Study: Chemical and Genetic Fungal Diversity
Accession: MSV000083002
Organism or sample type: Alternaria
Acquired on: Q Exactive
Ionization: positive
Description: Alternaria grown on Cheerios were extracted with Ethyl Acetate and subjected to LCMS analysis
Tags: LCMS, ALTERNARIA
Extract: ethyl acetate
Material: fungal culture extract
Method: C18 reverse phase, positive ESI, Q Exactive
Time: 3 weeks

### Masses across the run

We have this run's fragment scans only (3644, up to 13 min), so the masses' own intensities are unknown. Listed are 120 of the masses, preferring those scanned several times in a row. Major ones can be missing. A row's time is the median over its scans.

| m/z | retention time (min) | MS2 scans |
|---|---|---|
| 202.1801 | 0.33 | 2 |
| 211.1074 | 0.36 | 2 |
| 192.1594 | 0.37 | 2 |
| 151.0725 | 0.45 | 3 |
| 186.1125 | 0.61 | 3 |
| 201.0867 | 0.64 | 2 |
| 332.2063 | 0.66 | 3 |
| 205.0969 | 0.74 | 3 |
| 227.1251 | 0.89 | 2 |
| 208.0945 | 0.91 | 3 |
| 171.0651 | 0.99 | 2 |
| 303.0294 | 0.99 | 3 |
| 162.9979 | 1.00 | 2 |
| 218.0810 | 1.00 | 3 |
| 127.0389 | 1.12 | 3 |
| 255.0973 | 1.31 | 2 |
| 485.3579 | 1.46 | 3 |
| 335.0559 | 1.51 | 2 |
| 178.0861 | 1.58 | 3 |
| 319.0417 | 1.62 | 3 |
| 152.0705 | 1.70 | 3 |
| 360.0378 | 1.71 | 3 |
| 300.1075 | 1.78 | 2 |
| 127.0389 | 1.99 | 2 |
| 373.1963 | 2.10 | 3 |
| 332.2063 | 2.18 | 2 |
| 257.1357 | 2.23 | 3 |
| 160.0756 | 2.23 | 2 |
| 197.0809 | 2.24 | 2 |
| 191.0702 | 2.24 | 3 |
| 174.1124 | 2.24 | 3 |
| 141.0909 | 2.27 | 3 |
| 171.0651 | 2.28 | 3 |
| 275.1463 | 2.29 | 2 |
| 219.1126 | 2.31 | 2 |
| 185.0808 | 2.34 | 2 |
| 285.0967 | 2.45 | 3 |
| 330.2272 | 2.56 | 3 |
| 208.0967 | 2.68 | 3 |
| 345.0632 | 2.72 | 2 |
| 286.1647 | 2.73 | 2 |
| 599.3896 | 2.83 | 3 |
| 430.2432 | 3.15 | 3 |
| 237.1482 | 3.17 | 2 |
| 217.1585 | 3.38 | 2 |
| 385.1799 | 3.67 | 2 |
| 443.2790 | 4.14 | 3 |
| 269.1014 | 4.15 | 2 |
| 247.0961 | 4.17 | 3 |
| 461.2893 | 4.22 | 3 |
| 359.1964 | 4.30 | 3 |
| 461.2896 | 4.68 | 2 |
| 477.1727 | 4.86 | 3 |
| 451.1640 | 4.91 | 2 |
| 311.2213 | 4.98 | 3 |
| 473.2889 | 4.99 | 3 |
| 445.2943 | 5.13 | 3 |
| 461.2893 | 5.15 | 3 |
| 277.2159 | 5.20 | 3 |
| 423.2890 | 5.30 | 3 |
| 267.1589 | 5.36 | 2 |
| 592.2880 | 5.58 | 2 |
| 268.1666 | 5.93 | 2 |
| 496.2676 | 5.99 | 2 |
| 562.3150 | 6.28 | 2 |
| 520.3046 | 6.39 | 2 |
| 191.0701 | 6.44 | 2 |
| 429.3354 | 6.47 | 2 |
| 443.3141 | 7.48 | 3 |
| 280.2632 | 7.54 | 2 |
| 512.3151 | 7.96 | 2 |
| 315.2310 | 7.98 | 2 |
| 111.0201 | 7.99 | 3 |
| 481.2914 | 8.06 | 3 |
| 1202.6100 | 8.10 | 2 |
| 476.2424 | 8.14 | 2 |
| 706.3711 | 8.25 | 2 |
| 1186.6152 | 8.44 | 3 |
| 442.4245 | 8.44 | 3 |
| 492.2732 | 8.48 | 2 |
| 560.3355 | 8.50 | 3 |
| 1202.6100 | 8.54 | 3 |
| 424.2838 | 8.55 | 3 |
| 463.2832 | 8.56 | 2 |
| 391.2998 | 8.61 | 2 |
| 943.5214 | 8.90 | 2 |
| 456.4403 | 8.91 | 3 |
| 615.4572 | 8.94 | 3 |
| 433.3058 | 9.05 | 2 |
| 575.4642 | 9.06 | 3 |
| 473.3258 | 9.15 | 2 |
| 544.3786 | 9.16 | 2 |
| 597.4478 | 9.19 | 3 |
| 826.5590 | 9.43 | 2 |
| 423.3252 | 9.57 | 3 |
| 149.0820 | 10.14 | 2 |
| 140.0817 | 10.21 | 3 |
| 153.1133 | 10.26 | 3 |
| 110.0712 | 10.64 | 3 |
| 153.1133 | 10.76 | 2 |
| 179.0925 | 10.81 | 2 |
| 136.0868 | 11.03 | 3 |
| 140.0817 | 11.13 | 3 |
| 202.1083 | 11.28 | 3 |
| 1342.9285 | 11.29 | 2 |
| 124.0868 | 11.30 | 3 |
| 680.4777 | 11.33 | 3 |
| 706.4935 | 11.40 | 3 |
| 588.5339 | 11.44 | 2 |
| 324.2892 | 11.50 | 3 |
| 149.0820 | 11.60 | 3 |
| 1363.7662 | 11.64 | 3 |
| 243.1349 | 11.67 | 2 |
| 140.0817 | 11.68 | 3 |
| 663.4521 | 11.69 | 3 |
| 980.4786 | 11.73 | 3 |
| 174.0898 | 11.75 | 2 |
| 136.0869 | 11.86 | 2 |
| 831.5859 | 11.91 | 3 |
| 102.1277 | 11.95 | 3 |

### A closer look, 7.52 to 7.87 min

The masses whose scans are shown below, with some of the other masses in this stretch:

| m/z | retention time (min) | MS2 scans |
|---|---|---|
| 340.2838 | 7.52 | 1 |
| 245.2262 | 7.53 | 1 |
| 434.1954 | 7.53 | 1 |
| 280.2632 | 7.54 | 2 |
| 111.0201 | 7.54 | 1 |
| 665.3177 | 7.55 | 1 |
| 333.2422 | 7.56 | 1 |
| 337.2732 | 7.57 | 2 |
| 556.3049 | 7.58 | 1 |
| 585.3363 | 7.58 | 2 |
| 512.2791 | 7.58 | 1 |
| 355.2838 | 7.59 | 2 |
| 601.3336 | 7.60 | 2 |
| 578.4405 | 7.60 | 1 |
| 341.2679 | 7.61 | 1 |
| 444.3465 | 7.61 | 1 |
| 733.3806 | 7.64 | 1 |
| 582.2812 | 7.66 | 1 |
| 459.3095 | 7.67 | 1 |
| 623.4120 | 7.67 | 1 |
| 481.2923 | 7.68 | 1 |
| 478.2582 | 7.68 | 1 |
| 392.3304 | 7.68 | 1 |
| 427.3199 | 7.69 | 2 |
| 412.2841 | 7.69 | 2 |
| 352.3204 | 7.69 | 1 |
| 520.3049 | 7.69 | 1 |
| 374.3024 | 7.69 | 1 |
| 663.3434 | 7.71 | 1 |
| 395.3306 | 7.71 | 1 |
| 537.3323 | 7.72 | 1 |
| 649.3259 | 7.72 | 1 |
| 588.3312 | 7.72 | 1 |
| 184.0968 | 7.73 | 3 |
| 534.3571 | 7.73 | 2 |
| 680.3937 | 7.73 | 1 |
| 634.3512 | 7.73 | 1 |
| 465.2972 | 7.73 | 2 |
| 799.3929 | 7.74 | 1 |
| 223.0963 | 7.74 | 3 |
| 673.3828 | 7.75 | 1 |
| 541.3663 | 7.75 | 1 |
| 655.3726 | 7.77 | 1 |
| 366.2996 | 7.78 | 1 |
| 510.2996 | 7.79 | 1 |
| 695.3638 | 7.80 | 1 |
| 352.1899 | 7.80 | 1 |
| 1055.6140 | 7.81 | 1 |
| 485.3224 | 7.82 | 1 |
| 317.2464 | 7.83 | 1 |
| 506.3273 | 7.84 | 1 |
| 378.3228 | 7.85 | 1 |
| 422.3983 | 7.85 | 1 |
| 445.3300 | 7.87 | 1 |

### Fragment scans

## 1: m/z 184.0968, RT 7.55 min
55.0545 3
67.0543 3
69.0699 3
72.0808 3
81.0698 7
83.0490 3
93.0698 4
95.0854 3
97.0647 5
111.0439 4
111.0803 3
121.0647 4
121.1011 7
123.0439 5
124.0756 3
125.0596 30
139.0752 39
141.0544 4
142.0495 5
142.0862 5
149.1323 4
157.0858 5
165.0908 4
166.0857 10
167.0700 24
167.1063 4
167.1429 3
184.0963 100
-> Composition C9H14NO3+; not identified further.
Assigned peaks:
- m/z 184.0963 precursor
- m/z 167.0700 C9H11O3+
- m/z 166.0857 C9H12NO2+
- m/z 157.0858 C8H13O3+
- m/z 142.0862 C7H12NO2+
- m/z 142.0495 C6H8NO3+
- m/z 141.0544 C7H9O3+
- m/z 139.0752 C8H11O2+
- m/z 125.0596 C7H9O2+
- m/z 124.0756 C7H10NO+
- m/z 123.0439 C7H7O2+
- m/z 121.0647 C8H9O+
- m/z 111.0803 C7H11O+
- m/z 111.0439 C6H7O2+
- m/z 97.0647 C6H9O+
- m/z 95.0854 C7H11+
- m/z 93.0698 C7H9+
- m/z 83.0490 C5H7O+
- m/z 81.0698 C6H9+
- m/z 72.0808 C4H10N+
- m/z 69.0699 C5H9+
- m/z 67.0543 C5H7+
- m/z 55.0545 C4H7+

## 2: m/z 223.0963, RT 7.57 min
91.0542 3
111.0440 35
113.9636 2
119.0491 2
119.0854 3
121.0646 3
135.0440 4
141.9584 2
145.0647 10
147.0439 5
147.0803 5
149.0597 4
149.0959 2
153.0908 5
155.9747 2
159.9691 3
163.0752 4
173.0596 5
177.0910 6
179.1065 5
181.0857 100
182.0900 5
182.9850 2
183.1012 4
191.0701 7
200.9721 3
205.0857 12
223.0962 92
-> Composition C12H15O4+; not identified further.
Assigned peaks:
- m/z 223.0962 precursor
- m/z 205.0857 C12H13O3+
- m/z 191.0701 C11H11O3+
- m/z 181.0857 C10H13O3+
- m/z 179.1065 C11H15O2+
- m/z 177.0910 C11H13O2+
- m/z 173.0596 C11H9O2+
- m/z 163.0752 C10H11O2+
- m/z 153.0908 C9H13O2+
- m/z 149.0597 C9H9O2+
- m/z 147.0803 C10H11O+
- m/z 147.0439 C9H7O2+
- m/z 145.0647 C10H9O+
- m/z 111.0440 C6H7O2+

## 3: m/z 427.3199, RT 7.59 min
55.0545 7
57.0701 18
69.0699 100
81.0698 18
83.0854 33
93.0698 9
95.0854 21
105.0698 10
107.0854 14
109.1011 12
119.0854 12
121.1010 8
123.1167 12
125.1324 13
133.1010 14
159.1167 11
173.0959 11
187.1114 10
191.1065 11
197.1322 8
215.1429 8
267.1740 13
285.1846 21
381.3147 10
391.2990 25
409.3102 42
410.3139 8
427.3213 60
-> Composition C28H43O3+; not identified further. Likely class: Steroids and steroid derivatives.
Assigned peaks:
- m/z 427.3213 precursor
- m/z 409.3102 C28H41O2+
- m/z 391.2990 C28H39O+
- m/z 381.3147 C27H41O+
- m/z 285.1846 C19H25O2+
- m/z 267.1740 C19H23O+
- m/z 215.1429 C15H19O+
- m/z 197.1322 C15H17+
- m/z 191.1065 C12H15O2+
- m/z 187.1114 C13H15O+
- m/z 173.0959 C12H13O+
- m/z 159.1167 C12H15+
- m/z 133.1010 C10H13+
- m/z 125.1324 C9H17+
- m/z 123.1167 C9H15+
- m/z 119.0854 C9H11+
- m/z 109.1011 C8H13+
- m/z 107.0854 C8H11+
- m/z 105.0698 C8H9+
- m/z 95.0854 C7H11+
- m/z 93.0698 C7H9+
- m/z 83.0854 C6H11+
- m/z 81.0698 C6H9+
- m/z 69.0699 C5H9+
- m/z 57.0701 C4H9+
- m/z 55.0545 C4H7+

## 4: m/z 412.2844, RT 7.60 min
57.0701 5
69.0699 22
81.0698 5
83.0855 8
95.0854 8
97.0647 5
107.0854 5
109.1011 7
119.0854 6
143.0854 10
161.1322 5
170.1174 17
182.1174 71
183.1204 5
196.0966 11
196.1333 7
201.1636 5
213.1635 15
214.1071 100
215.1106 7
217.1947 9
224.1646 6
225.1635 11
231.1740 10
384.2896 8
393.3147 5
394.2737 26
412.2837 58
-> Composition C26H38NO3+; not identified further. Likely class: Prenol lipids.
Assigned peaks:
- m/z 412.2837 precursor
- m/z 394.2737 C26H36NO2+
- m/z 384.2896 C25H38NO2+
- m/z 231.1740 C16H23O+
- m/z 225.1635 C17H21+
- m/z 224.1646 C13H22NO2+
- m/z 217.1947 C16H25+
- m/z 213.1635 C16H21+
- m/z 201.1636 C15H21+
- m/z 196.1333 C11H18NO2+
- m/z 196.0966 C10H14NO3+
- m/z 182.1174 C10H16NO2+
- m/z 170.1174 C9H16NO2+
- m/z 161.1322 C12H17+
- m/z 143.0854 C11H11+
- m/z 119.0854 C9H11+
- m/z 109.1011 C8H13+
- m/z 107.0854 C8H11+
- m/z 97.0647 C6H9O+
- m/z 95.0854 C7H11+
- m/z 83.0855 C6H11+
- m/z 81.0698 C6H9+
- m/z 69.0699 C5H9+
- m/z 57.0701 C4H9+

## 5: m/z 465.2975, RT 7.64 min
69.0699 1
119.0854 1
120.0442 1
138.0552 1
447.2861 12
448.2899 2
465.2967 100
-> Ion formula probably C28H42NaO4+.
Assigned peaks:
- m/z 465.2967 precursor
- m/z 447.2861 C28H40NaO3+
- m/z 119.0854 C9H11+
- m/z 69.0699 C5H9+

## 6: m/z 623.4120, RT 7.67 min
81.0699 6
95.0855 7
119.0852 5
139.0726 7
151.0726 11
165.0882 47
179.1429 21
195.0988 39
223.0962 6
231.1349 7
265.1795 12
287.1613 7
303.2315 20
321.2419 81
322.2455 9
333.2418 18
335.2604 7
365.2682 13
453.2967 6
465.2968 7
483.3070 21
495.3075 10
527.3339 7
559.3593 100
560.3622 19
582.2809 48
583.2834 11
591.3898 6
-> Fragments with one fitting formula: 119.0852 C9H11+, 95.0855 C7H11+, 81.0699 C6H9+. No confident formula. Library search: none.

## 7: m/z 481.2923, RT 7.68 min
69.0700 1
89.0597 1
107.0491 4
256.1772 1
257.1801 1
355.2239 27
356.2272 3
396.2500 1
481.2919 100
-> C28H42NaO5+; most likely C28H42O5 as [M+Na]+. No structure assigned. Likely class: Prenol lipids.
Assigned peaks:
- m/z 481.2919 precursor
- m/z 355.2239 C21H32NaO3+
- m/z 107.0491 C7H7O+

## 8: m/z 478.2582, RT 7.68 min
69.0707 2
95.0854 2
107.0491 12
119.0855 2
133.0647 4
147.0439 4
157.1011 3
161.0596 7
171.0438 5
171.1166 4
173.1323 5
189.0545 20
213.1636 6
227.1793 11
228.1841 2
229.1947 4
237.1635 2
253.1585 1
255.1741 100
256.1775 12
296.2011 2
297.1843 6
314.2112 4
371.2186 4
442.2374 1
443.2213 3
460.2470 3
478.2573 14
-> Composition C29H36NO5+; not identified further.
Assigned peaks:
- m/z 478.2573 precursor
- m/z 297.1843 C20H25O2+
- m/z 255.1741 C18H23O+
- m/z 227.1793 C17H23+
- m/z 213.1636 C16H21+
- m/z 189.0545 C11H9O3+
- m/z 173.1323 C13H17+
- m/z 171.0438 C11H7O2+
- m/z 161.0596 C10H9O2+
- m/z 133.0647 C9H9O+
- m/z 107.0491 C7H7O+

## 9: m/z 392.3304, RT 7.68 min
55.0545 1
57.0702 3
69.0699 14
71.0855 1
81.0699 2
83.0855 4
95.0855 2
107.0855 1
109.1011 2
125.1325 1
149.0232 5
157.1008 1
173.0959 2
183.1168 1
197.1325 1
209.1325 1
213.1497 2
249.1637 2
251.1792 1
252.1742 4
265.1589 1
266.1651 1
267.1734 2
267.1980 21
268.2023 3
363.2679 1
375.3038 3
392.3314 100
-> Ion formula probably C28H42N+. Another ion of the same compound would help confirm this.
Assigned peaks:
- m/z 392.3314 precursor
- m/z 375.3038 C28H39+
- m/z 267.1980 C19H25N+•
- m/z 252.1742 C18H22N+
- m/z 251.1792 C19H23+
- m/z 249.1637 C19H21+
- m/z 209.1325 C16H17+
- m/z 197.1325 C15H17+
- m/z 183.1168 C14H15+
- m/z 157.1008 C12H13+
- m/z 125.1325 C9H17+
- m/z 109.1011 C8H13+
- m/z 107.0855 C8H11+
- m/z 95.0855 C7H11+
- m/z 83.0855 C6H11+
- m/z 81.0699 C6H9+
- m/z 71.0855 C5H11+
- m/z 69.0699 C5H9+
- m/z 57.0702 C4H9+
- m/z 55.0545 C4H7+

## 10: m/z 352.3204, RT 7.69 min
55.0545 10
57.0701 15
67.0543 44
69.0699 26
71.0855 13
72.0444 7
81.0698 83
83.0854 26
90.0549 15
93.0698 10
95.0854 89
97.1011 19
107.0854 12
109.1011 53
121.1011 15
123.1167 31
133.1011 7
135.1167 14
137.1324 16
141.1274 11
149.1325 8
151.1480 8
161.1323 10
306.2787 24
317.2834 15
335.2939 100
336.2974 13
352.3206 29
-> Composition C22H42NO2+; not identified further.
Assigned peaks:
- m/z 352.3206 precursor
- m/z 335.2939 C22H39O2+
- m/z 317.2834 C22H37O+
- m/z 306.2787 C20H36NO+
- m/z 161.1323 C12H17+
- m/z 151.1480 C11H19+
- m/z 149.1325 C11H17+
- m/z 141.1274 C9H17O+
- m/z 137.1324 C10H17+
- m/z 135.1167 C10H15+
- m/z 133.1011 C10H13+
- m/z 123.1167 C9H15+
- m/z 109.1011 C8H13+
- m/z 107.0854 C8H11+
- m/z 97.1011 C7H13+
- m/z 95.0854 C7H11+
- m/z 93.0698 C7H9+
- m/z 83.0854 C6H11+
- m/z 81.0698 C6H9+
- m/z 71.0855 C5H11+
- m/z 69.0699 C5H9+
- m/z 67.0543 C5H7+
- m/z 57.0701 C4H9+
- m/z 55.0545 C4H7+

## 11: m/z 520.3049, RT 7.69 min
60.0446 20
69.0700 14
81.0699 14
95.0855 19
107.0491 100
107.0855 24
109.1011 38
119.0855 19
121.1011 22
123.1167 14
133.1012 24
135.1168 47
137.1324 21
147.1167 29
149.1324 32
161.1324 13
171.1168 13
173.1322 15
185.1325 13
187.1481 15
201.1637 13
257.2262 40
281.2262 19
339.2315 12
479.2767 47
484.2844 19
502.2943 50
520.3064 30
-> Composition C32H42NO5+; not identified further.
Assigned peaks:
- m/z 520.3064 precursor
- m/z 502.2943 C32H40NO4+
- m/z 484.2844 C32H38NO3+
- m/z 339.2315 C23H31O2+
- m/z 281.2262 C21H29+
- m/z 257.2262 C19H29+
- m/z 201.1637 C15H21+
- m/z 187.1481 C14H19+
- m/z 185.1325 C14H17+
- m/z 173.1322 C13H17+
- m/z 171.1168 C13H15+
- m/z 161.1324 C12H17+
- m/z 149.1324 C11H17+
- m/z 147.1167 C11H15+
- m/z 137.1324 C10H17+
- m/z 135.1168 C10H15+
- m/z 133.1012 C10H13+
- m/z 123.1167 C9H15+
- m/z 119.0855 C9H11+
- m/z 109.1011 C8H13+
- m/z 107.0855 C8H11+
- m/z 107.0491 C7H7O+
- m/z 95.0855 C7H11+
- m/z 81.0699 C6H9+
- m/z 69.0700 C5H9+
- m/z 60.0446 C2H6NO+

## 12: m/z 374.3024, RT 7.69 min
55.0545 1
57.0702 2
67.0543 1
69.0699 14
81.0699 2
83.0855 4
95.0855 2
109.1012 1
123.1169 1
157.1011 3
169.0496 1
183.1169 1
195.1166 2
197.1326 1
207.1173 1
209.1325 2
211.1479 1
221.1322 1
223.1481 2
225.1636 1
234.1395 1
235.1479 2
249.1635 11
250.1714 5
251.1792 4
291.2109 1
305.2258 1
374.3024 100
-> Composition C22H41NNaO2+; not identified further. Another ion of the same compound would help confirm this.

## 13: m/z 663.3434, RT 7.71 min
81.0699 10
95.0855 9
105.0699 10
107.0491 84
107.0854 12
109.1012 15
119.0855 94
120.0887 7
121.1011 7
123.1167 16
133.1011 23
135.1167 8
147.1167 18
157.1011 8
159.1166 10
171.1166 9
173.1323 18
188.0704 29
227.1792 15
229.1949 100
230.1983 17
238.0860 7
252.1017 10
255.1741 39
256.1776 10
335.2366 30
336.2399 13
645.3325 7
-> Fragments with one fitting formula: 173.1323 C13H17+, 171.1166 C13H15+, 159.1166 C12H15+, 157.1011 C12H13+, 147.1167 C11H15+, 135.1167 C10H15+, 133.1011 C10H13+, 123.1167 C9H15+, 119.0855 C9H11+, 109.1012 C8H13+, 107.0854 C8H11+, 107.0491 C7H7O+, 105.0699 C8H9+, 95.0855 C7H11+, 81.0699 C6H9+. Formula candidates: C29H51N4O13+, score 0.17. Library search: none.

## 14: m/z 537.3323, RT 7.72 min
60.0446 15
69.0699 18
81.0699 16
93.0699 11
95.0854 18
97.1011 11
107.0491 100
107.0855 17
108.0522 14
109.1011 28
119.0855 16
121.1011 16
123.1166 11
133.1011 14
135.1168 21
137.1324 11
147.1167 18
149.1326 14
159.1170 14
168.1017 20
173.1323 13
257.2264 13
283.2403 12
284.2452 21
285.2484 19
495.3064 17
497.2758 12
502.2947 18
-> Ion formula probably C32H45N2O5+. Another ion of the same compound would help confirm this.
Assigned peaks:
- m/z 502.2947 C32H40NO4+
- m/z 257.2264 C19H29+
- m/z 173.1323 C13H17+
- m/z 168.1017 C9H14NO2+
- m/z 159.1170 C12H15+
- m/z 149.1326 C11H17+
- m/z 147.1167 C11H15+
- m/z 137.1324 C10H17+
- m/z 135.1168 C10H15+
- m/z 133.1011 C10H13+
- m/z 123.1166 C9H15+
- m/z 119.0855 C9H11+
- m/z 109.1011 C8H13+
- m/z 107.0855 C8H11+
- m/z 107.0491 C7H7O+
- m/z 97.1011 C7H13+
- m/z 95.0854 C7H11+
- m/z 93.0699 C7H9+
- m/z 81.0699 C6H9+
- m/z 69.0699 C5H9+
- m/z 60.0446 C2H6NO+

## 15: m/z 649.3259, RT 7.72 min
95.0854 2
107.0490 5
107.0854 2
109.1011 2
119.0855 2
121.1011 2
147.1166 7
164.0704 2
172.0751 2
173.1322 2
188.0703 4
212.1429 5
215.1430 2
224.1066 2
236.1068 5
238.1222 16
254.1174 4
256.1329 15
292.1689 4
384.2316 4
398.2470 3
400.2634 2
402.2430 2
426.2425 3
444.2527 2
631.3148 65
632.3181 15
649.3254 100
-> Precursor loses H2O to 631.3148. Formula candidates: C40H45N2O6+, score 0.68. The first would be C40H44N2O6 as [M+H]+. Assuming C40H45N2O6+: fragments: 631.3148 C40H43N2O5+, 398.2470 C28H32NO+, 384.2316 C27H30NO+, 292.1689 C20H22NO+, 256.1329 C16H18NO2+, 254.1174 C16H16NO2+, 238.1222 C16H16NO+, 236.1068 C16H14NO+, 212.1429 C15H18N+, 188.0703 C11H10NO2+, 147.1166 C11H15+, 107.0490 C7H7O+. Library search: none.

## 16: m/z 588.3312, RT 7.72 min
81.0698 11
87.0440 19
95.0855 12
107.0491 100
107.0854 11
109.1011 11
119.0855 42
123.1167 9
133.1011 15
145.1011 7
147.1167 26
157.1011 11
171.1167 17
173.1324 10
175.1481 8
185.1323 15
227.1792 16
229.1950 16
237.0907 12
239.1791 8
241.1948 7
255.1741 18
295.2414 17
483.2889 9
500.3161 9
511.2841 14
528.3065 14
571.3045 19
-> Precursor loses NH3 to 571.3045. Formula candidates: C36H46NO6+, score 0.87. Assuming C36H46NO6+: peaks explained: 571.3045 C36H43O6+, 511.2841 C34H39O4+, 500.3161 C33H42NO3+, 483.2889 C33H39O3+, 295.2414 C22H31+, 255.1741 C18H23O+, 241.1948 C18H25+, 239.1791 C18H23+, 237.0907 C16H13O2+, 229.1950 C17H25+, 227.1792 C17H23+, 185.1323 C14H17+, 175.1481 C13H19+, 173.1324 C13H17+, 171.1167 C13H15+, 157.1011 C12H13+, 147.1167 C11H15+, 145.1011 C11H13+, 133.1011 C10H13+, 123.1167 C9H15+, 119.0855 C9H11+, 109.1011 C8H13+, 107.0854 C8H11+, 107.0491 C7H7O+, 95.0855 C7H11+, 87.0440 C4H7O2+, 81.0698 C6H9+. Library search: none.

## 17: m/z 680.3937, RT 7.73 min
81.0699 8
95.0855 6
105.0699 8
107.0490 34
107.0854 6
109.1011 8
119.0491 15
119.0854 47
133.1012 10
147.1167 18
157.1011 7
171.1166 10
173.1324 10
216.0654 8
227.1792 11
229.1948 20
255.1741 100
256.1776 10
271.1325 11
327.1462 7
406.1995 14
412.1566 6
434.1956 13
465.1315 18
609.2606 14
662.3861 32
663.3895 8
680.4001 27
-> Formula candidates: C43H54NO6+, score 0.61. Assuming C43H54NO6+: fragment formulas: 434.1956 C26H28NO5+, 406.1995 C25H28NO4+, 271.1325 C17H19O3+, 255.1741 C18H23O+, 229.1948 C17H25+, 227.1792 C17H23+, 216.0654 C12H10NO3+, 173.1324 C13H17+, 171.1166 C13H15+, 157.1011 C12H13+, 147.1167 C11H15+, 133.1012 C10H13+, 119.0854 C9H11+, 119.0491 C8H7O+, 109.1011 C8H13+, 107.0854 C8H11+, 107.0490 C7H7O+, 105.0699 C8H9+, 95.0855 C7H11+, 81.0699 C6H9+. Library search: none.

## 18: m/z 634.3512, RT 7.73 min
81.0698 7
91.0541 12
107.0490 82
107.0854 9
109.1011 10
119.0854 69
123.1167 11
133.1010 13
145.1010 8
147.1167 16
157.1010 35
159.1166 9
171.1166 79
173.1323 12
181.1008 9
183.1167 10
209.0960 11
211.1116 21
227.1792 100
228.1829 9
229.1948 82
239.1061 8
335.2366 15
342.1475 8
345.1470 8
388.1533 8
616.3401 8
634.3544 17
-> Formula candidates: C41H48NO5+, score 0.72; C33H52N3O7S+, score 0.17. Assuming C41H48NO5+: peaks explained: 616.3401 C41H46NO4+, 388.1533 C24H22NO4+, 345.1470 C23H21O3+, 342.1475 C23H20NO2+, 335.2366 C24H31O+, 239.1061 C16H15O2+, 229.1948 C17H25+, 227.1792 C17H23+, 211.1116 C15H15O+, 209.0960 C15H13O+, 183.1167 C14H15+, 181.1008 C14H13+, 173.1323 C13H17+, 171.1166 C13H15+, 159.1166 C12H15+, 157.1010 C12H13+, 147.1167 C11H15+, 145.1010 C11H13+, 133.1010 C10H13+, 123.1167 C9H15+, 119.0854 C9H11+, 109.1011 C8H13+, 107.0854 C8H11+, 107.0490 C7H7O+, 91.0541 C7H7+, 81.0698 C6H9+. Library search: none.

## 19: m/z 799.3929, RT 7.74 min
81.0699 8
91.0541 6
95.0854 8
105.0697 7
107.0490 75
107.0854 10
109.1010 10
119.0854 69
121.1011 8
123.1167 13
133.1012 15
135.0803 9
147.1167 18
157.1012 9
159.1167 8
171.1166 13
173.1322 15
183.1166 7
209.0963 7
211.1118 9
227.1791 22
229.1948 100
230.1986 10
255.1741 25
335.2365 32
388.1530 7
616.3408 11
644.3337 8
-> Fragments with one fitting formula: 173.1322 C13H17+, 171.1166 C13H15+, 159.1167 C12H15+, 157.1012 C12H13+, 147.1167 C11H15+, 135.0803 C9H11O+, 133.1012 C10H13+, 123.1167 C9H15+, 119.0854 C9H11+, 109.1010 C8H13+, 107.0854 C8H11+, 107.0490 C7H7O+, 105.0697 C8H9+, 95.0854 C7H11+, 91.0541 C7H7+, 81.0699 C6H9+. No confident formula. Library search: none.

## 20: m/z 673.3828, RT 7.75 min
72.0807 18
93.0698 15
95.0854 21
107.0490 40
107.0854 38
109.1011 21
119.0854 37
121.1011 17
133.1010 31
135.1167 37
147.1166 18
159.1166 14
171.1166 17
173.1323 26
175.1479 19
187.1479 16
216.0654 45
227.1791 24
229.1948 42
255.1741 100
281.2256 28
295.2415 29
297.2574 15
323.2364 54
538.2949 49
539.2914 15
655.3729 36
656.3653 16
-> Precursor loses H2O to 655.3729. Fragments with one fitting formula: 173.1323 C13H17+, 171.1166 C13H15+, 159.1166 C12H15+, 147.1166 C11H15+, 135.1167 C10H15+, 133.1010 C10H13+, 119.0854 C9H11+, 109.1011 C8H13+, 107.0854 C8H11+, 107.0490 C7H7O+, 95.0854 C7H11+, 93.0698 C7H9+, 72.0807 C4H10N+. Formula candidates: C33H58N2O10P+, score 0.16; C40H53N2O7+, score 0.15. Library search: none.

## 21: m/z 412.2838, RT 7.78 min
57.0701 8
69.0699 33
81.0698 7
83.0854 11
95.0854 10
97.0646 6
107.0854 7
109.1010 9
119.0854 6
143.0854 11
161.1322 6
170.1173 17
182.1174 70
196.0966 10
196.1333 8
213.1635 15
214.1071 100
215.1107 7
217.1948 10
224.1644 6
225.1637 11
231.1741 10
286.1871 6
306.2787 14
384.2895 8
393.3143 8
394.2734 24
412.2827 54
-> Composition C26H38NO3+; not identified further. Likely class: Prenol lipids.
Assigned peaks:
- m/z 412.2827 precursor
- m/z 394.2734 C26H36NO2+
- m/z 384.2895 C25H38NO2+
- m/z 231.1741 C16H23O+
- m/z 225.1637 C17H21+
- m/z 224.1644 C13H22NO2+
- m/z 217.1948 C16H25+
- m/z 213.1635 C16H21+
- m/z 196.1333 C11H18NO2+
- m/z 196.0966 C10H14NO3+
- m/z 182.1174 C10H16NO2+
- m/z 170.1173 C9H16NO2+
- m/z 161.1322 C12H17+
- m/z 143.0854 C11H11+
- m/z 119.0854 C9H11+
- m/z 109.1010 C8H13+
- m/z 107.0854 C8H11+
- m/z 97.0646 C6H9O+
- m/z 95.0854 C7H11+
- m/z 83.0854 C6H11+
- m/z 81.0698 C6H9+
- m/z 69.0699 C5H9+
- m/z 57.0701 C4H9+

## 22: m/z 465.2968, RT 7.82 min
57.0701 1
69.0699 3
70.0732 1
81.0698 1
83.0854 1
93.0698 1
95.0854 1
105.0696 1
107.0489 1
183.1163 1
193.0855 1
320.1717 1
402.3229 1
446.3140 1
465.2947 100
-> A weak lead: LPA 20:1, C23H45O7P, [M+H]+.
Assigned peaks:
- m/z 465.2947 precursor
- m/z 193.0855 C11H13O3+
- m/z 183.1163 C14H15+
- m/z 107.0489 C7H7O+
- m/z 105.0696 C8H9+
- m/z 95.0854 C7H11+
- m/z 93.0698 C7H9+
- m/z 83.0854 C6H11+
- m/z 81.0698 C6H9+
- m/z 69.0699 C5H9+
- m/z 57.0701 C4H9+

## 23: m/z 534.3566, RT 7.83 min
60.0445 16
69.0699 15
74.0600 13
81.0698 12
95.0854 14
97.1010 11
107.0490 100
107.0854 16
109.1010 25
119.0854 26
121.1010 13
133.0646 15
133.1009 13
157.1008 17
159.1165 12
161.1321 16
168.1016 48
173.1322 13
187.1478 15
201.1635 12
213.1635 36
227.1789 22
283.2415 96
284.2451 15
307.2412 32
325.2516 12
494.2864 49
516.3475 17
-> Fragments with one fitting formula: 173.1322 C13H17+, 161.1321 C12H17+, 159.1165 C12H15+, 157.1008 C12H13+, 133.1009 C10H13+, 119.0854 C9H11+, 109.1010 C8H13+, 107.0854 C8H11+, 107.0490 C7H7O+, 97.1010 C7H13+, 95.0854 C7H11+, 81.0698 C6H9+, 74.0600 C3H8NO+, 69.0699 C5H9+, 60.0445 C2H6NO+. No confident formula. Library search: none.

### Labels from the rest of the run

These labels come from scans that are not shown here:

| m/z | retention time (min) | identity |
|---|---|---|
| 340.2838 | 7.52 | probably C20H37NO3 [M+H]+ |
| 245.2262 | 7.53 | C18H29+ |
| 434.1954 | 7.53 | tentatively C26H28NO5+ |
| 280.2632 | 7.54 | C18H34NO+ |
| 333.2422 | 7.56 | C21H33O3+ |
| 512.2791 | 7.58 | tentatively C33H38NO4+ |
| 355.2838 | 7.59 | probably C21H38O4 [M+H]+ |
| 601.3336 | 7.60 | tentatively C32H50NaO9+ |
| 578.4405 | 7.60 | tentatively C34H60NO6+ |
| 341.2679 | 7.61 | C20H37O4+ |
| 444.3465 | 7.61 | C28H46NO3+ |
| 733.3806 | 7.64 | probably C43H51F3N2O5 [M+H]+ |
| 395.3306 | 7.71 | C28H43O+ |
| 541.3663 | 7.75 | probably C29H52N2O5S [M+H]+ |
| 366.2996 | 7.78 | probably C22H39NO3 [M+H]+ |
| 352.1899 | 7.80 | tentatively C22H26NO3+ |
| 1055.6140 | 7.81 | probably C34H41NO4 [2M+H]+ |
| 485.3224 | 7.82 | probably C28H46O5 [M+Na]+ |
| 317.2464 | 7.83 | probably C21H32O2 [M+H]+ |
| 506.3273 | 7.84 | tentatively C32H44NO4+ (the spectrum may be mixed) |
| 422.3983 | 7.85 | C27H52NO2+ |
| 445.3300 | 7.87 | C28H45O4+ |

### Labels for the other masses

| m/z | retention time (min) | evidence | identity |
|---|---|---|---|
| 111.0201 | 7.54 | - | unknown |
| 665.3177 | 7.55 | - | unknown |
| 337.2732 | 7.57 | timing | probably [M+H-H2O]+ of the molecule that gives 355.2838 (C21H38O4) |
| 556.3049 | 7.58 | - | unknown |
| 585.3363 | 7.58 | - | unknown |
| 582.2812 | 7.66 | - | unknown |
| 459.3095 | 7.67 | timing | probably [M+H]+ of the molecule that gives 481.2923 (C28H42O5) |
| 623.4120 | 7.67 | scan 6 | unknown |
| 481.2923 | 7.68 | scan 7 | probably C28H42O5 [M+Na]+ |
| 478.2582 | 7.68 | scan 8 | C29H36NO5+ |
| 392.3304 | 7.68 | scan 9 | tentatively C28H42N+ |
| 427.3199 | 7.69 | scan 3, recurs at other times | C28H43O3+ (perhaps background, or a peak's tail) |
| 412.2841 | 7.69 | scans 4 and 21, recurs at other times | C26H38NO3+ (perhaps background, or a peak's tail) |
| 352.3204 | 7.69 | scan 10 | C22H42NO2+ |
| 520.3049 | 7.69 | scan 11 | C32H42NO5+ |
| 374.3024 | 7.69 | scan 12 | probably C22H41NNaO2+ |
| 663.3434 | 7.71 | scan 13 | unknown |
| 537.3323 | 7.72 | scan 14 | tentatively C32H45N2O5+ |
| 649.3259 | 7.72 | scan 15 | unknown |
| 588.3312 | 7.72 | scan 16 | unknown |
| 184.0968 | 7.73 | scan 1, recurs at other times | C9H14NO3+ (perhaps background, or a peak's tail) |
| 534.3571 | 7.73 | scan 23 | unknown |
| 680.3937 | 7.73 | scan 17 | unknown |
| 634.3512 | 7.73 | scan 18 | unknown |
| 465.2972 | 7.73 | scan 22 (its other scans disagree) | tentatively LPA 20:1, C23H45O7P [M+H]+ |
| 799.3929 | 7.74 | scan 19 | unknown |
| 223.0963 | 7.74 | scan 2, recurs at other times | C12H15O4+ (perhaps background, or a peak's tail) |
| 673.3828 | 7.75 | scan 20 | unknown |
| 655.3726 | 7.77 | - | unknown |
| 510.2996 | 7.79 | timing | probably [M+H-H2O]+ of the molecule that gives 1055.6140 (C34H41NO4) |
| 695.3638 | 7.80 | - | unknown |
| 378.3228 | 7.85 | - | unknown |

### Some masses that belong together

- At 7.59 min, 2 masses probably come from one molecule, C21H38O4: 355.2838 [M+H]+ and 337.2732 [M+H-H2O]+.
- At 7.68 min, 2 masses probably come from one molecule, C28H42O5: 481.2923 [M+Na]+ and 459.3095 [M+H]+.
- At 7.81 min, 2 masses probably come from one molecule, C34H41NO4: 1055.6140 [2M+H]+ and 510.2996 [M+H-H2O]+.